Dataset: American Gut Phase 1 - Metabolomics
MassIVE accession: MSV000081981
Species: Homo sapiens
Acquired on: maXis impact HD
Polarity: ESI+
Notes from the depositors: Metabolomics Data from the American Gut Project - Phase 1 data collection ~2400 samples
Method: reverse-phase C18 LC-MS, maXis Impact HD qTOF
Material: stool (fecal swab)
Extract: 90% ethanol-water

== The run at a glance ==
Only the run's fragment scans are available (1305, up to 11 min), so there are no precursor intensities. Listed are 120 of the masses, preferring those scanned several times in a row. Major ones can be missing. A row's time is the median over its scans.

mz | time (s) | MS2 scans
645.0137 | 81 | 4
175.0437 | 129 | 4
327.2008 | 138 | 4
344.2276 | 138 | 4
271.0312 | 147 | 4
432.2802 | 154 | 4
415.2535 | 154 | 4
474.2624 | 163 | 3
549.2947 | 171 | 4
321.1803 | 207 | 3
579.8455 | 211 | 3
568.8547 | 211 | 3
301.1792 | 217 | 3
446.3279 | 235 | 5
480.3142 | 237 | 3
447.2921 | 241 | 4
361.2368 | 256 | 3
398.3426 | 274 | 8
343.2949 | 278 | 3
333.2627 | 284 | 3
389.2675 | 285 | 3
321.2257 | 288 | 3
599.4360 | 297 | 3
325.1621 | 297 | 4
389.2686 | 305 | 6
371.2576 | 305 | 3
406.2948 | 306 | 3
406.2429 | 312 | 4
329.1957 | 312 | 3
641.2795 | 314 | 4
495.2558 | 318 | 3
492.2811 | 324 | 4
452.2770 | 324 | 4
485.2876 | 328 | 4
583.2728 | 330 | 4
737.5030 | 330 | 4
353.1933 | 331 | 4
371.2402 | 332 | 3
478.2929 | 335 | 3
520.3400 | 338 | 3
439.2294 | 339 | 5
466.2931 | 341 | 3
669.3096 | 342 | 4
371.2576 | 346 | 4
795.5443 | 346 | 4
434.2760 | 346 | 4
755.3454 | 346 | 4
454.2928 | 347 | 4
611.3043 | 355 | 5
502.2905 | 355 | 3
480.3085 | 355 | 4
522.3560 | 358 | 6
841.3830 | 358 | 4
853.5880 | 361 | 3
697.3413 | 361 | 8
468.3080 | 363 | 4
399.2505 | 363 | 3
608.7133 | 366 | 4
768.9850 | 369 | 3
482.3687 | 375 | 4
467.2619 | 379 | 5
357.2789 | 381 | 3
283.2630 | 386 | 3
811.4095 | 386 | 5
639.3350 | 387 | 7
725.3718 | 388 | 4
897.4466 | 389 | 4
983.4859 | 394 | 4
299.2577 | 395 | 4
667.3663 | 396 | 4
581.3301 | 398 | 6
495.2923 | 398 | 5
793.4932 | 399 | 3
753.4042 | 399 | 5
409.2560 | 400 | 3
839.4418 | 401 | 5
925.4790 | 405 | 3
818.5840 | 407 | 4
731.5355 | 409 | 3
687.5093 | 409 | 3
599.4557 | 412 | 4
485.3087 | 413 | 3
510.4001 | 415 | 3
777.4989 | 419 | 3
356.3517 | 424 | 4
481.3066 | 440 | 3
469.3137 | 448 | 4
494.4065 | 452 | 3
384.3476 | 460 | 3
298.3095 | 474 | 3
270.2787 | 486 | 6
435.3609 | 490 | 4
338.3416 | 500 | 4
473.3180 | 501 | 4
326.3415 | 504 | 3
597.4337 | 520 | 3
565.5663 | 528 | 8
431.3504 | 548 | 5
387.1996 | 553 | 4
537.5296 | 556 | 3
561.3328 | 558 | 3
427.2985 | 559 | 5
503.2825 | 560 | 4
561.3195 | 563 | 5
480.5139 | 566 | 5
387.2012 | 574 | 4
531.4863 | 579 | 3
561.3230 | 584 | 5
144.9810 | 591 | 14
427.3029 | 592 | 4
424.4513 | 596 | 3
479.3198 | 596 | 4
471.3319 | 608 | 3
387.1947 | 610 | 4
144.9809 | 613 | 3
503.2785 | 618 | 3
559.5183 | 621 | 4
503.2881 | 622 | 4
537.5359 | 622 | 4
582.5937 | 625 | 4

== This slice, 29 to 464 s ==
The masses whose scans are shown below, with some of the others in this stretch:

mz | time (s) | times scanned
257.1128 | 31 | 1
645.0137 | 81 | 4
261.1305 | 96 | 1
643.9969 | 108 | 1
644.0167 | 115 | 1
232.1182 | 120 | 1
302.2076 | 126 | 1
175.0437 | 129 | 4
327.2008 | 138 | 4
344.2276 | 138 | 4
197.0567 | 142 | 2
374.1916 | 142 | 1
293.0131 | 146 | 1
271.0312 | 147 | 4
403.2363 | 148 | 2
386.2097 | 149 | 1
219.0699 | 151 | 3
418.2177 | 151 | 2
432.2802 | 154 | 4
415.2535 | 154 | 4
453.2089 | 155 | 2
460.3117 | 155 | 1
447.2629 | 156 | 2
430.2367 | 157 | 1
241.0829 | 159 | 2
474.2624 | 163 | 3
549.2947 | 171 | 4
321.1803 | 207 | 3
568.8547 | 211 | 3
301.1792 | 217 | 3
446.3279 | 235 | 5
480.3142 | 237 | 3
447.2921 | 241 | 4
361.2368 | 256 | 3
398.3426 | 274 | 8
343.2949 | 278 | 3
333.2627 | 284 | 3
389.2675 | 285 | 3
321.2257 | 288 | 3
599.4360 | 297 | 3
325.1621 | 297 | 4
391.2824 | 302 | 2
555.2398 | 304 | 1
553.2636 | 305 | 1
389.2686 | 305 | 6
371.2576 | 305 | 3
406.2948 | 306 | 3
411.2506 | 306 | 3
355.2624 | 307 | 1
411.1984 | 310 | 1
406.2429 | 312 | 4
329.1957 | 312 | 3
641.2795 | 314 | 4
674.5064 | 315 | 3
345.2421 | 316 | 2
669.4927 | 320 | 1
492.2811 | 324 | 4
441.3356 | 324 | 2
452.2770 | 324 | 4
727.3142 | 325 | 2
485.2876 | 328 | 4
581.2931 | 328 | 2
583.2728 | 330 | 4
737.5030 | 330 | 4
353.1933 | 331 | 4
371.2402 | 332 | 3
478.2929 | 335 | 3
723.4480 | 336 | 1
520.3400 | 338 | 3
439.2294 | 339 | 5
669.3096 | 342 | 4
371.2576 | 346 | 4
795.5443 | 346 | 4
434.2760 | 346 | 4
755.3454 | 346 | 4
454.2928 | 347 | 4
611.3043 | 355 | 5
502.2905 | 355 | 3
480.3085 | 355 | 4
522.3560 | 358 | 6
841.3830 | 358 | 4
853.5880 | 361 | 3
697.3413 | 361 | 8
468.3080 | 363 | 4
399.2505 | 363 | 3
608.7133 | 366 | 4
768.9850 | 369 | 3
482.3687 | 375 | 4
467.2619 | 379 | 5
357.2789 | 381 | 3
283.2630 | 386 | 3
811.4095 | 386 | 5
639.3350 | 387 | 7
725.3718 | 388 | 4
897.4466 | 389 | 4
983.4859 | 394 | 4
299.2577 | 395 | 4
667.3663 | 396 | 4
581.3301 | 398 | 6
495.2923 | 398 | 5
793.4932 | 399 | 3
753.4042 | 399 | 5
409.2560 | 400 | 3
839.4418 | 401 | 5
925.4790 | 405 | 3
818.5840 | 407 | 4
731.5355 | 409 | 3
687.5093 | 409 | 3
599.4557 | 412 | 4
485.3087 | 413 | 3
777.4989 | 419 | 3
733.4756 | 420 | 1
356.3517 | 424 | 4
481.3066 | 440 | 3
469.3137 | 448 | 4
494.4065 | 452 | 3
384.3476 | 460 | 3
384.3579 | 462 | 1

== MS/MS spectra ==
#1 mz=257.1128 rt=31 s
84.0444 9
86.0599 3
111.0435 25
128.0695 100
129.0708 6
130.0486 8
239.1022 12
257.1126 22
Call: C11H17N2O5+; most likely C11H16N2O5 as [M+H]+. No structure assigned. Confidence 0.84.
Peak formulas, by exact mass: 84.0444 C4H6NO+ (loss of C7H11NO4); 111.0435 C6H7O2+ (loss of C5H10N2O3); 128.0695 C6H10NO2+ (loss of C5H7NO3); 239.1022 C11H15N2O4+ (loss of H2O); 257.1126 C11H17N2O5+ precursor
Structure candidates for C11H16N2O5 [M+H]+, most likely first: C=CC(=C)C(NC(=O)CCC(N)C(=O)O)C(=O)O 0.06; 2-[[(4S)-4-amino-4-carboxybutanoyl]amino]hex-4-ynoic acid, CC#CCC(NC(=O)CCC(N)C(=O)O)C(=O)O 0.05; C=C1CC1C(NC(=O)CCC(N)C(=O)O)C(=O)O 0.03; none of these 0.86

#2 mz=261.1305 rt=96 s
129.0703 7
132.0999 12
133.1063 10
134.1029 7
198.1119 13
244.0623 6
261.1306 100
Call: Ion formula probably C10H22NaO6+. This ion alone may not settle the call.

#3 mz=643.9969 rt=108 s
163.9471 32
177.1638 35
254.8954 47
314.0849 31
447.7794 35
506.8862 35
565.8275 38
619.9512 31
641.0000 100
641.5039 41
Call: Likely inorganic or metal-containing ion. Confidence 0.65.

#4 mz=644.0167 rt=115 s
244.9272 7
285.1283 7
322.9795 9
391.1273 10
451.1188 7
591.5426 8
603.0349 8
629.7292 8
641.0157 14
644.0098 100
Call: Likely inorganic or metal-containing ion. Confidence 0.65.

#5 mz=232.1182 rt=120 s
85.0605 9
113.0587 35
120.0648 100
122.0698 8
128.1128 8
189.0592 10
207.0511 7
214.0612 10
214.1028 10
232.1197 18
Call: Ion formula probably C10H18NO5+. A better scan would help confirm this. Confidence 0.77.
Peak formulas, by exact mass: 113.0587 C6H9O2+ (loss of C4H9NO3); 120.0648 C4H10NO3+ (loss of C6H8O2); 232.1197 C10H18NO5+ precursor

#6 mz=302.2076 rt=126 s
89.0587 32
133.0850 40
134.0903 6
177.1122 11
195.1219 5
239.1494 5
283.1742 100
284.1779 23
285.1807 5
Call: Likely magnesium adduct ion: MgC16H31O2Na+. Confidence 0.53.

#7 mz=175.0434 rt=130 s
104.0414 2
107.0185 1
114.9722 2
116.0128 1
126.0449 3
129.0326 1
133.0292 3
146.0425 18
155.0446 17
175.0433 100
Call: No confident formula. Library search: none.

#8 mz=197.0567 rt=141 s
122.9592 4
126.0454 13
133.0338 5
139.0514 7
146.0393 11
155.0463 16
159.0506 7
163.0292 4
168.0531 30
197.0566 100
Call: Ion formula probably C11H10NaO2+. This ion alone may not settle the call.

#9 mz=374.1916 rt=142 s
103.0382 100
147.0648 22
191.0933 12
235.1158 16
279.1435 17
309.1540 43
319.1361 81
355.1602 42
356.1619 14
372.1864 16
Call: Small ions: 103.0382 C4H7O3+. Tentative formulas, best first: C16H28N3O7+ 0.08. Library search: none.

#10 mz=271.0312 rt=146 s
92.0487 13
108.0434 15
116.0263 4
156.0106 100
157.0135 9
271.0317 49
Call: sulfamethizole, C9H10N4O2S2, [M+H]+, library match (level 2). SMILES Cc1nnc(NS(=O)(=O)c2ccc(N)cc2)s1.
Peak formulas, by exact mass: 92.0487 C6H6N+ (loss of C3H5N3O2S2); 108.0434 C6H6NO+ (loss of C3H5N3OS2); 156.0106 C6H6NO2S+ (loss of C3H5N3S); 271.0317 C9H11N4O2S2+ precursor

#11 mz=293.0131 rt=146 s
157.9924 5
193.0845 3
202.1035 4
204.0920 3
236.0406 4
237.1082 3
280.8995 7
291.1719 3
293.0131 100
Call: Appears at about the same time as scan 10, and together they fit one molecule, C9H10N4O2S2, as [M+H]+ there and [M+Na]+ here. The ion is then C9H10N4NaO2S2+.

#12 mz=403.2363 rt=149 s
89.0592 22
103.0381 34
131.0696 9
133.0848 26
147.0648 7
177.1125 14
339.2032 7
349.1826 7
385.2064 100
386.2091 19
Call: Likely magnesium adduct ion: MgC14H36N4O6Na+. Confidence 0.73.

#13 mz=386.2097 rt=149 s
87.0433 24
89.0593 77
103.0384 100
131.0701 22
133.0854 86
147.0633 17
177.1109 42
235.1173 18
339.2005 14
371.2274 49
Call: Likely magnesium adduct ion: MgC13H34N2O9+. Confidence 0.74.

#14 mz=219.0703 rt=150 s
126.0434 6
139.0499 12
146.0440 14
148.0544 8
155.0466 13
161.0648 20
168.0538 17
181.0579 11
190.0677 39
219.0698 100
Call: No confident formula. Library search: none.

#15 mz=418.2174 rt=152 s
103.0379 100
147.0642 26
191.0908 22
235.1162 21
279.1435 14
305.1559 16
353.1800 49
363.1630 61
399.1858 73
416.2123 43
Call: Small ions: 103.0379 C4H7O3+. No confident formula. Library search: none.

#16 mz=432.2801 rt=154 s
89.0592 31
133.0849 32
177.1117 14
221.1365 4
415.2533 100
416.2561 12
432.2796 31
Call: [M+NH4]+ of C18H38O10, probably Nonaethylene glycol, OCCOCCOCCOCCOCCOCCOCCOCCOCCO. Confidence 0.87.
Peak formulas, by exact mass: 89.0592 C4H9O2+; 133.0849 C6H13O3+; 177.1117 C8H17O4+; 415.2533 C18H39O10+ (loss of NH3); 432.2796 C18H42NO10+ precursor
Structure candidates for C18H38O10 [M+NH4]+, most likely first: Nonaethylene glycol, OCCOCCOCCOCCOCCOCCOCCOCCOCCO 0.87; none of these 0.13

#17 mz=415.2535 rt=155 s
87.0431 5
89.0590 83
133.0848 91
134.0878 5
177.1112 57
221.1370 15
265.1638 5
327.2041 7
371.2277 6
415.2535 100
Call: Comes out with scan 16, and the two masses fit one molecule, C18H38O10, as [M+NH4]+ there and [M+H]+ here. Level 2: Nonaethylene glycol | C18H38O10 | [M+H]+ | OCCOCCOCCOCCOCCOCCOCCOCCOCCO Isomers are not excluded.
Peak formulas, by exact mass: 87.0431 C4H7O2+; 89.0590 C4H9O2+; 133.0848 C6H13O3+; 177.1112 C8H17O4+; 221.1370 C10H21O5+ (loss of C8H18O5); 265.1638 C12H25O6+ (loss of C6H14O4); 371.2277 C16H35O9+ (loss of C2H4O); 415.2535 C18H39O10+ precursor

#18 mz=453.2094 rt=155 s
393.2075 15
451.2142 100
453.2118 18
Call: Appears at about the same time as scan 16, and together they fit one molecule, C18H38O10, as [M+NH4]+ there and [M+K]+ here. So this ion is probably C18H38KO10+.

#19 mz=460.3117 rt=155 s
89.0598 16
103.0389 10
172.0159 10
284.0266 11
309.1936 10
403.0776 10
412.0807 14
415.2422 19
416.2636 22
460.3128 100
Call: Small ions: 103.0389 C4H7O3+, 89.0598 C4H9O2+. No confident formula. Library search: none.

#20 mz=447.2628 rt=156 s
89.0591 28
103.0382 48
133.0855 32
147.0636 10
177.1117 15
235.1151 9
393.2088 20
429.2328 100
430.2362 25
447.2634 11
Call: Small ions: 103.0382 C4H7O3+, 89.0591 C4H9O2+. No confident formula. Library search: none.

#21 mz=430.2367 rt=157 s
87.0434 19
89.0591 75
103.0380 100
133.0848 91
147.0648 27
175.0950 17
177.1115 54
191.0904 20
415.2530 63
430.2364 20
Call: Small ions: 103.0380 C4H7O3+, 89.0591 C4H9O2+, 87.0434 C4H7O2+. No confident formula. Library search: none.

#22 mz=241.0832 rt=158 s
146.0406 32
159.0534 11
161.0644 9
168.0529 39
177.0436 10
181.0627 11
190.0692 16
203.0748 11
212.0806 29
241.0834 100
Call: Mass differences fit C2H4O2 to 181.0627. No confident formula. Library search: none.

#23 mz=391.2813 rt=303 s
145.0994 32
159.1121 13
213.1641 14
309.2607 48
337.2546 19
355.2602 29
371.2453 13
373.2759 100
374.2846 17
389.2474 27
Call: Ion formula probably C22H40NaO4+.

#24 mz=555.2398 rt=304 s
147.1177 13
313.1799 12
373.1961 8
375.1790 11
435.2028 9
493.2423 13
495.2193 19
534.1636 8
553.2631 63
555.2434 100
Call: Ion formula probably C25H40NaO12+. A better scan would help confirm this.

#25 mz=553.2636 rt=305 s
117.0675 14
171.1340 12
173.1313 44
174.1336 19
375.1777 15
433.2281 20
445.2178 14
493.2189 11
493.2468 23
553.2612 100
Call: Ion formula probably C26H42NaO11+. A better scan would help confirm this.

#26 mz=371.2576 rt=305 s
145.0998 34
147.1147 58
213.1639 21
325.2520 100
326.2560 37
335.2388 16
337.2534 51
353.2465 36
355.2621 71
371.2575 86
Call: Ion formula C24H35O3+; adduct and structure open. A better scan would help confirm this.

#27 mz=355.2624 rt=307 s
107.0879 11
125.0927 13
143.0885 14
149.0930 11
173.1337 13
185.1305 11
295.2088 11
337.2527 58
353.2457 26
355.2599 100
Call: Ion formula C24H35O2+; adduct and structure open.

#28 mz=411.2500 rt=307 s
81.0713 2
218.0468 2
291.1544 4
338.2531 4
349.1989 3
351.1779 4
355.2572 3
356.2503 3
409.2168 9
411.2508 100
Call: Ion formula probably C24H36NaO4+. A better scan would help confirm this.

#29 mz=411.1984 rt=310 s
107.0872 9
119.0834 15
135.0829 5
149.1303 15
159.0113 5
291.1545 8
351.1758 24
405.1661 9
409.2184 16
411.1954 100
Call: Ion formula probably C19H32NaO8+.

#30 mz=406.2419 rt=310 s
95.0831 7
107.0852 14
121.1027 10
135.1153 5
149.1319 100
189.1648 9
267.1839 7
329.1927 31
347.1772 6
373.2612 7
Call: Ion formula probably C19H36NO8+. A better scan would help confirm this. Confidence 0.83.
Peak formulas, by exact mass: 107.0852 C8H11+; 149.1319 C11H17+

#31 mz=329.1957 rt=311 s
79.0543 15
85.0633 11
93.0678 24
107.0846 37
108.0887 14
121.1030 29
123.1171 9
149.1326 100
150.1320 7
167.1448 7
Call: C17H29O6+; most likely C17H28O6 as [M+H]+. No structure assigned. A better scan would help confirm this. Confidence 0.88.
Peak formulas, by exact mass: 79.0543 C6H7+; 107.0846 C8H11+; 123.1171 C9H15+; 149.1326 C11H17+ (loss of C6H12O6)

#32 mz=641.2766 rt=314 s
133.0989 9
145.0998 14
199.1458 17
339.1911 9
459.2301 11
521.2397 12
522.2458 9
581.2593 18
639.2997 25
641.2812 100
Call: No confident formula. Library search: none.

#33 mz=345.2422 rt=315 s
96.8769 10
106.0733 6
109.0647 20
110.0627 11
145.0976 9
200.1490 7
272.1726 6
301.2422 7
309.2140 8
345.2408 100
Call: Ion formula C22H33O3+; adduct and structure open.

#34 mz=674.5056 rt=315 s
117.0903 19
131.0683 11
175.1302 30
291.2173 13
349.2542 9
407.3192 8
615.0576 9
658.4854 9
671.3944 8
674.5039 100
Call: Ion formula probably C33H72NO12+. A better scan would help confirm this.

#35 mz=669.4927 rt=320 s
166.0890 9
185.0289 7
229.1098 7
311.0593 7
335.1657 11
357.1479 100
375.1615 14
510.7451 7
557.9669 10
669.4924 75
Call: Ion formula probably C36H70NaO9+. This ion alone may not settle the call.

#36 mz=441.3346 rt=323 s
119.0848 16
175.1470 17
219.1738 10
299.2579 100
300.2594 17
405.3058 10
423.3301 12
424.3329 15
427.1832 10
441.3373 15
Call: Ion formula C29H45O3+; adduct and structure open. A better scan would help confirm this. Confidence 0.92.
Peak formulas, by exact mass: 119.0848 C9H11+; 175.1470 C13H19+; 219.1738 C15H23O+; 299.2579 C18H35O3+ (loss of C11H10); 424.3329 C29H44O2+•; 441.3373 C29H45O3+ precursor

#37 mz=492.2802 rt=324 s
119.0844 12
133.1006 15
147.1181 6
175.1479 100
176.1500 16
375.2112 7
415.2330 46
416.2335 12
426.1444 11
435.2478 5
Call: C23H42NO10+; most likely C23H38O10 as [M+NH4]+. No structure assigned. A better scan would help confirm this. Confidence 0.87.
Peak formulas, by exact mass: 119.0844 C9H11+; 133.1006 C10H13+; 175.1479 C13H19+; 415.2330 C21H35O8+ (loss of C2H7NO2)

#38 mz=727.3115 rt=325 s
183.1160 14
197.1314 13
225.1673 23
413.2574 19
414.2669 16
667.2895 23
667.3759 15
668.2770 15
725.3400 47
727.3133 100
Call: Ion formula probably C33H52NaO16+. A better scan would help confirm this.

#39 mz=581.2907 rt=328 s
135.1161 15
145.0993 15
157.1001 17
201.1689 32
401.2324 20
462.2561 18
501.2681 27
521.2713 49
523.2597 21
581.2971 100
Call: Mass differences fit C2H4O2 to 521.2713. Small ions: 157.1001 C12H13+, 135.1161 C10H15+. No confident formula. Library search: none.

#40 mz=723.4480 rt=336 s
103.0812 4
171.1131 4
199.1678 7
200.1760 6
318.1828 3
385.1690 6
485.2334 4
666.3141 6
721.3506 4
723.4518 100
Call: Ion formula probably C34H68NaO14+. A better scan would help confirm this.

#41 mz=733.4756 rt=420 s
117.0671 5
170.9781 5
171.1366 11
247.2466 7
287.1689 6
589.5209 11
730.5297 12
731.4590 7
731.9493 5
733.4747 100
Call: Ion formula probably C36H70NaO13+. A better scan would help confirm this.

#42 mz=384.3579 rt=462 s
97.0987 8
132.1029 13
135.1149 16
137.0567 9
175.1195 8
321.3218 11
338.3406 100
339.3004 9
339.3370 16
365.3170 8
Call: Ion formula probably C22H46N3O2+.

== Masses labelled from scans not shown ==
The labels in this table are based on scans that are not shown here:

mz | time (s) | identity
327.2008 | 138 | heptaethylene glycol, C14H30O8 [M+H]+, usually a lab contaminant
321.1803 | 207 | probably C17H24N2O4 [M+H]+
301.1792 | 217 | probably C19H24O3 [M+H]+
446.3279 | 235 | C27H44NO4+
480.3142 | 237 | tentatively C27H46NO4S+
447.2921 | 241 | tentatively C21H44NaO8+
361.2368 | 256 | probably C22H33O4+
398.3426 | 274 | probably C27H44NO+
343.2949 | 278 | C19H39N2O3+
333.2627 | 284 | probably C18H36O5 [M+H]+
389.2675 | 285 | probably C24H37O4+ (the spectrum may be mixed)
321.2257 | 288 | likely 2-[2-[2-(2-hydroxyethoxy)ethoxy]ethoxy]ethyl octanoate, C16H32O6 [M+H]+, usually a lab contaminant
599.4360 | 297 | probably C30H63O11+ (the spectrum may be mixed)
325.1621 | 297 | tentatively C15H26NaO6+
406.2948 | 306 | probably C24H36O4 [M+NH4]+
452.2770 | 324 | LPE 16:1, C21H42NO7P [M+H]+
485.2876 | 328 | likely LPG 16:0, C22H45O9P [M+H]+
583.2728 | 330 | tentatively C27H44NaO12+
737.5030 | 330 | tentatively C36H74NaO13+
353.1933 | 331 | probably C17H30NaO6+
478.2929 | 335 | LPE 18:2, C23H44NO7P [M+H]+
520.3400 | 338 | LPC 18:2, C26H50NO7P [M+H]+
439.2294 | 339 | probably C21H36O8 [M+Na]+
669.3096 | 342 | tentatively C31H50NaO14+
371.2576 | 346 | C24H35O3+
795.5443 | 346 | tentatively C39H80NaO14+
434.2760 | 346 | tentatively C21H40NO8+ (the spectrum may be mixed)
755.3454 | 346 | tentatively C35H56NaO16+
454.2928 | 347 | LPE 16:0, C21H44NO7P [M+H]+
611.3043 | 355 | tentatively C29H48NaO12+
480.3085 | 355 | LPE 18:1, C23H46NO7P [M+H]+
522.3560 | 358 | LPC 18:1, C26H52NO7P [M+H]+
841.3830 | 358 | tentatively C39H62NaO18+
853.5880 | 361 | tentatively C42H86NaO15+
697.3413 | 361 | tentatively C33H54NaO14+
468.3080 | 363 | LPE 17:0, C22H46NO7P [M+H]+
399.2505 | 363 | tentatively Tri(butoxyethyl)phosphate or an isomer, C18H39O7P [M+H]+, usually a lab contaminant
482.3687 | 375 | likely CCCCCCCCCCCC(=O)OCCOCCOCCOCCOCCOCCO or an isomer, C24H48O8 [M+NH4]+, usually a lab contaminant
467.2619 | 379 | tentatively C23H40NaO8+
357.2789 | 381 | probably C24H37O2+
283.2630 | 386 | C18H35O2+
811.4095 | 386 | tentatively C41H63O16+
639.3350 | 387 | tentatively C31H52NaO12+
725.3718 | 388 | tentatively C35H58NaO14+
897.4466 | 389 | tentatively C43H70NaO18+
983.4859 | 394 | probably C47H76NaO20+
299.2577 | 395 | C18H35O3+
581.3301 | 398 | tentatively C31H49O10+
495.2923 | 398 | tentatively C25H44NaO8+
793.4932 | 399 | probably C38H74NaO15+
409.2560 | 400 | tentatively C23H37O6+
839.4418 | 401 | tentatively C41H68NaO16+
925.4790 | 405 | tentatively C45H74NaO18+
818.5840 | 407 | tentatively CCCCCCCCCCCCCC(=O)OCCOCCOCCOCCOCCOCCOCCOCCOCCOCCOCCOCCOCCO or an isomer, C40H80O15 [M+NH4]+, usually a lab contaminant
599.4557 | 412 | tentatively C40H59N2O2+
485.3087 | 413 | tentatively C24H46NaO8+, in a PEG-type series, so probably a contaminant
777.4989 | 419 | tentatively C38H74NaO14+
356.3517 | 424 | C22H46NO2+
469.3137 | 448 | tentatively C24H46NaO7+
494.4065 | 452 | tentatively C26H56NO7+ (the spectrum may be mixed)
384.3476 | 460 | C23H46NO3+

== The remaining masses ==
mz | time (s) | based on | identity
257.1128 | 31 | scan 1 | probably C11H16N2O5 [M+H]+
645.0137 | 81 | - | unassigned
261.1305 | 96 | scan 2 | tentatively C10H22NaO6+
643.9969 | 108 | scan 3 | probably an inorganic or metal-containing ion
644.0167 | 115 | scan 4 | probably an inorganic or metal-containing ion
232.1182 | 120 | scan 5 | tentatively C10H18NO5+
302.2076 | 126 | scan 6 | probably a magnesium adduct ion
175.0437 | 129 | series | likely an ethoxylated polymer, in a series 44.026 Da apart in neutral mass
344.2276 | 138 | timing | probably [M+NH4]+ of the molecule that gives 327.2008 (heptaethylene glycol), usually a lab contaminant
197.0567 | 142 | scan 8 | tentatively C11H10NaO2+, in a PEG-type series, so probably a contaminant
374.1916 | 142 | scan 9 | unassigned
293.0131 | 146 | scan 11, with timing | probably [M+Na]+ of the molecule that gives 271.0312 (putatively sulfamethizole), often an added standard
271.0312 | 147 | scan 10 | putatively sulfamethizole, C9H10N4O2S2 [M+H]+, often an added standard
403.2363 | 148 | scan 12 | probably a magnesium adduct ion
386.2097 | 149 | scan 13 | probably a magnesium adduct ion
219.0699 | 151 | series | likely an ethoxylated polymer, in a series 44.026 Da apart in neutral mass
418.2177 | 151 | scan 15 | unassigned
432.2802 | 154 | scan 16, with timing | probably [M+NH4]+ of the molecule that gives 415.2535 (putatively Nonaethylene glycol), usually a lab contaminant
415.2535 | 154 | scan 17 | putatively Nonaethylene glycol, C18H38O10 [M+H]+, usually a lab contaminant
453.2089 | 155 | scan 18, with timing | probably [M+K]+ of the molecule that gives 415.2535 (putatively Nonaethylene glycol), usually a lab contaminant
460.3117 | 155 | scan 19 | unassigned
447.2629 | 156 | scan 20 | unassigned
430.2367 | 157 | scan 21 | unassigned
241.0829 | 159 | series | likely an ethoxylated polymer, in a series 44.026 Da apart in neutral mass
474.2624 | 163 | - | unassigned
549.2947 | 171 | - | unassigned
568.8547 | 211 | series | likely an ethoxylated polymer, in a series 44.026 Da apart in neutral mass
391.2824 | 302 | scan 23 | tentatively C22H40NaO4+
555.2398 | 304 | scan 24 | tentatively C25H40NaO12+
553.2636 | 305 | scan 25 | tentatively C26H42NaO11+
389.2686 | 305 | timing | probably [M+H]+ of the molecule that gives 406.2948 (C24H36O4)
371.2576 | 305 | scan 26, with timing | probably [M+H-H2O]+ of the molecule that gives 406.2948 (C24H36O4)
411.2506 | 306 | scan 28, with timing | probably [M+Na]+ of the molecule that gives 406.2948 (C24H36O4)
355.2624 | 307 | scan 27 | probably C24H35O2+
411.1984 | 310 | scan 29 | tentatively C19H32NaO8+
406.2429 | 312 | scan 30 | tentatively C19H36NO8+
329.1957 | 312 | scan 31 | probably C17H28O6 [M+H]+
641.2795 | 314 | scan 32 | unassigned
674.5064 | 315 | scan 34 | tentatively C33H72NO12+
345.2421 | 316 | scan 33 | probably C22H33O3+
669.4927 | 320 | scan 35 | tentatively C36H70NaO9+
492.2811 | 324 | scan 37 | probably C23H38O10 [M+NH4]+
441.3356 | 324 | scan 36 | probably C29H45O3+
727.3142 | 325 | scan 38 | tentatively C33H52NaO16+
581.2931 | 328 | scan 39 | unassigned
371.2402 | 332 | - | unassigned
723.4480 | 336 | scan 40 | tentatively C34H68NaO14+
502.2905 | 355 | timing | probably [M+Na]+ of the molecule that gives 480.3085 (LPE 18:1)
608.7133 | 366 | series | likely an ethoxylated polymer, in a series 44.026 Da apart in neutral mass
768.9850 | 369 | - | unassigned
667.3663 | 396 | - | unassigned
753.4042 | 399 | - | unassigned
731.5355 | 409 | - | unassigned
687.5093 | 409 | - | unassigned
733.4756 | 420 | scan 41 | tentatively C36H70NaO13+
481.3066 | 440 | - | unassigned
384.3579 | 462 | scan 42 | tentatively C22H46N3O2+

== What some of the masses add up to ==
- At 138 s, 2 masses probably come from one molecule, heptaethylene glycol (C14H30O8), usually a lab contaminant: 327.2008 [M+H]+ and 344.2276 [M+NH4]+.
- At 147 s, 2 masses probably come from one molecule, putatively sulfamethizole (C9H10N4O2S2), often an added standard: 271.0312 [M+H]+ and 293.0131 [M+Na]+.
- At 154 s, 3 masses probably come from one molecule, putatively Nonaethylene glycol (C18H38O10), usually a lab contaminant: 415.2535 [M+H]+, 432.2802 [M+NH4]+ and 453.2089 [M+K]+.
- At 306 s, 4 masses probably come from one molecule, C24H36O4: 406.2948 [M+NH4]+, 389.2686 [M+H]+, 411.2506 [M+Na]+ and 371.2576 [M+H-H2O]+.
- At 355 s, 2 masses probably come from one molecule, LPE 18:1 (C23H46NO7P): 480.3085 [M+H]+ and 502.2905 [M+Na]+.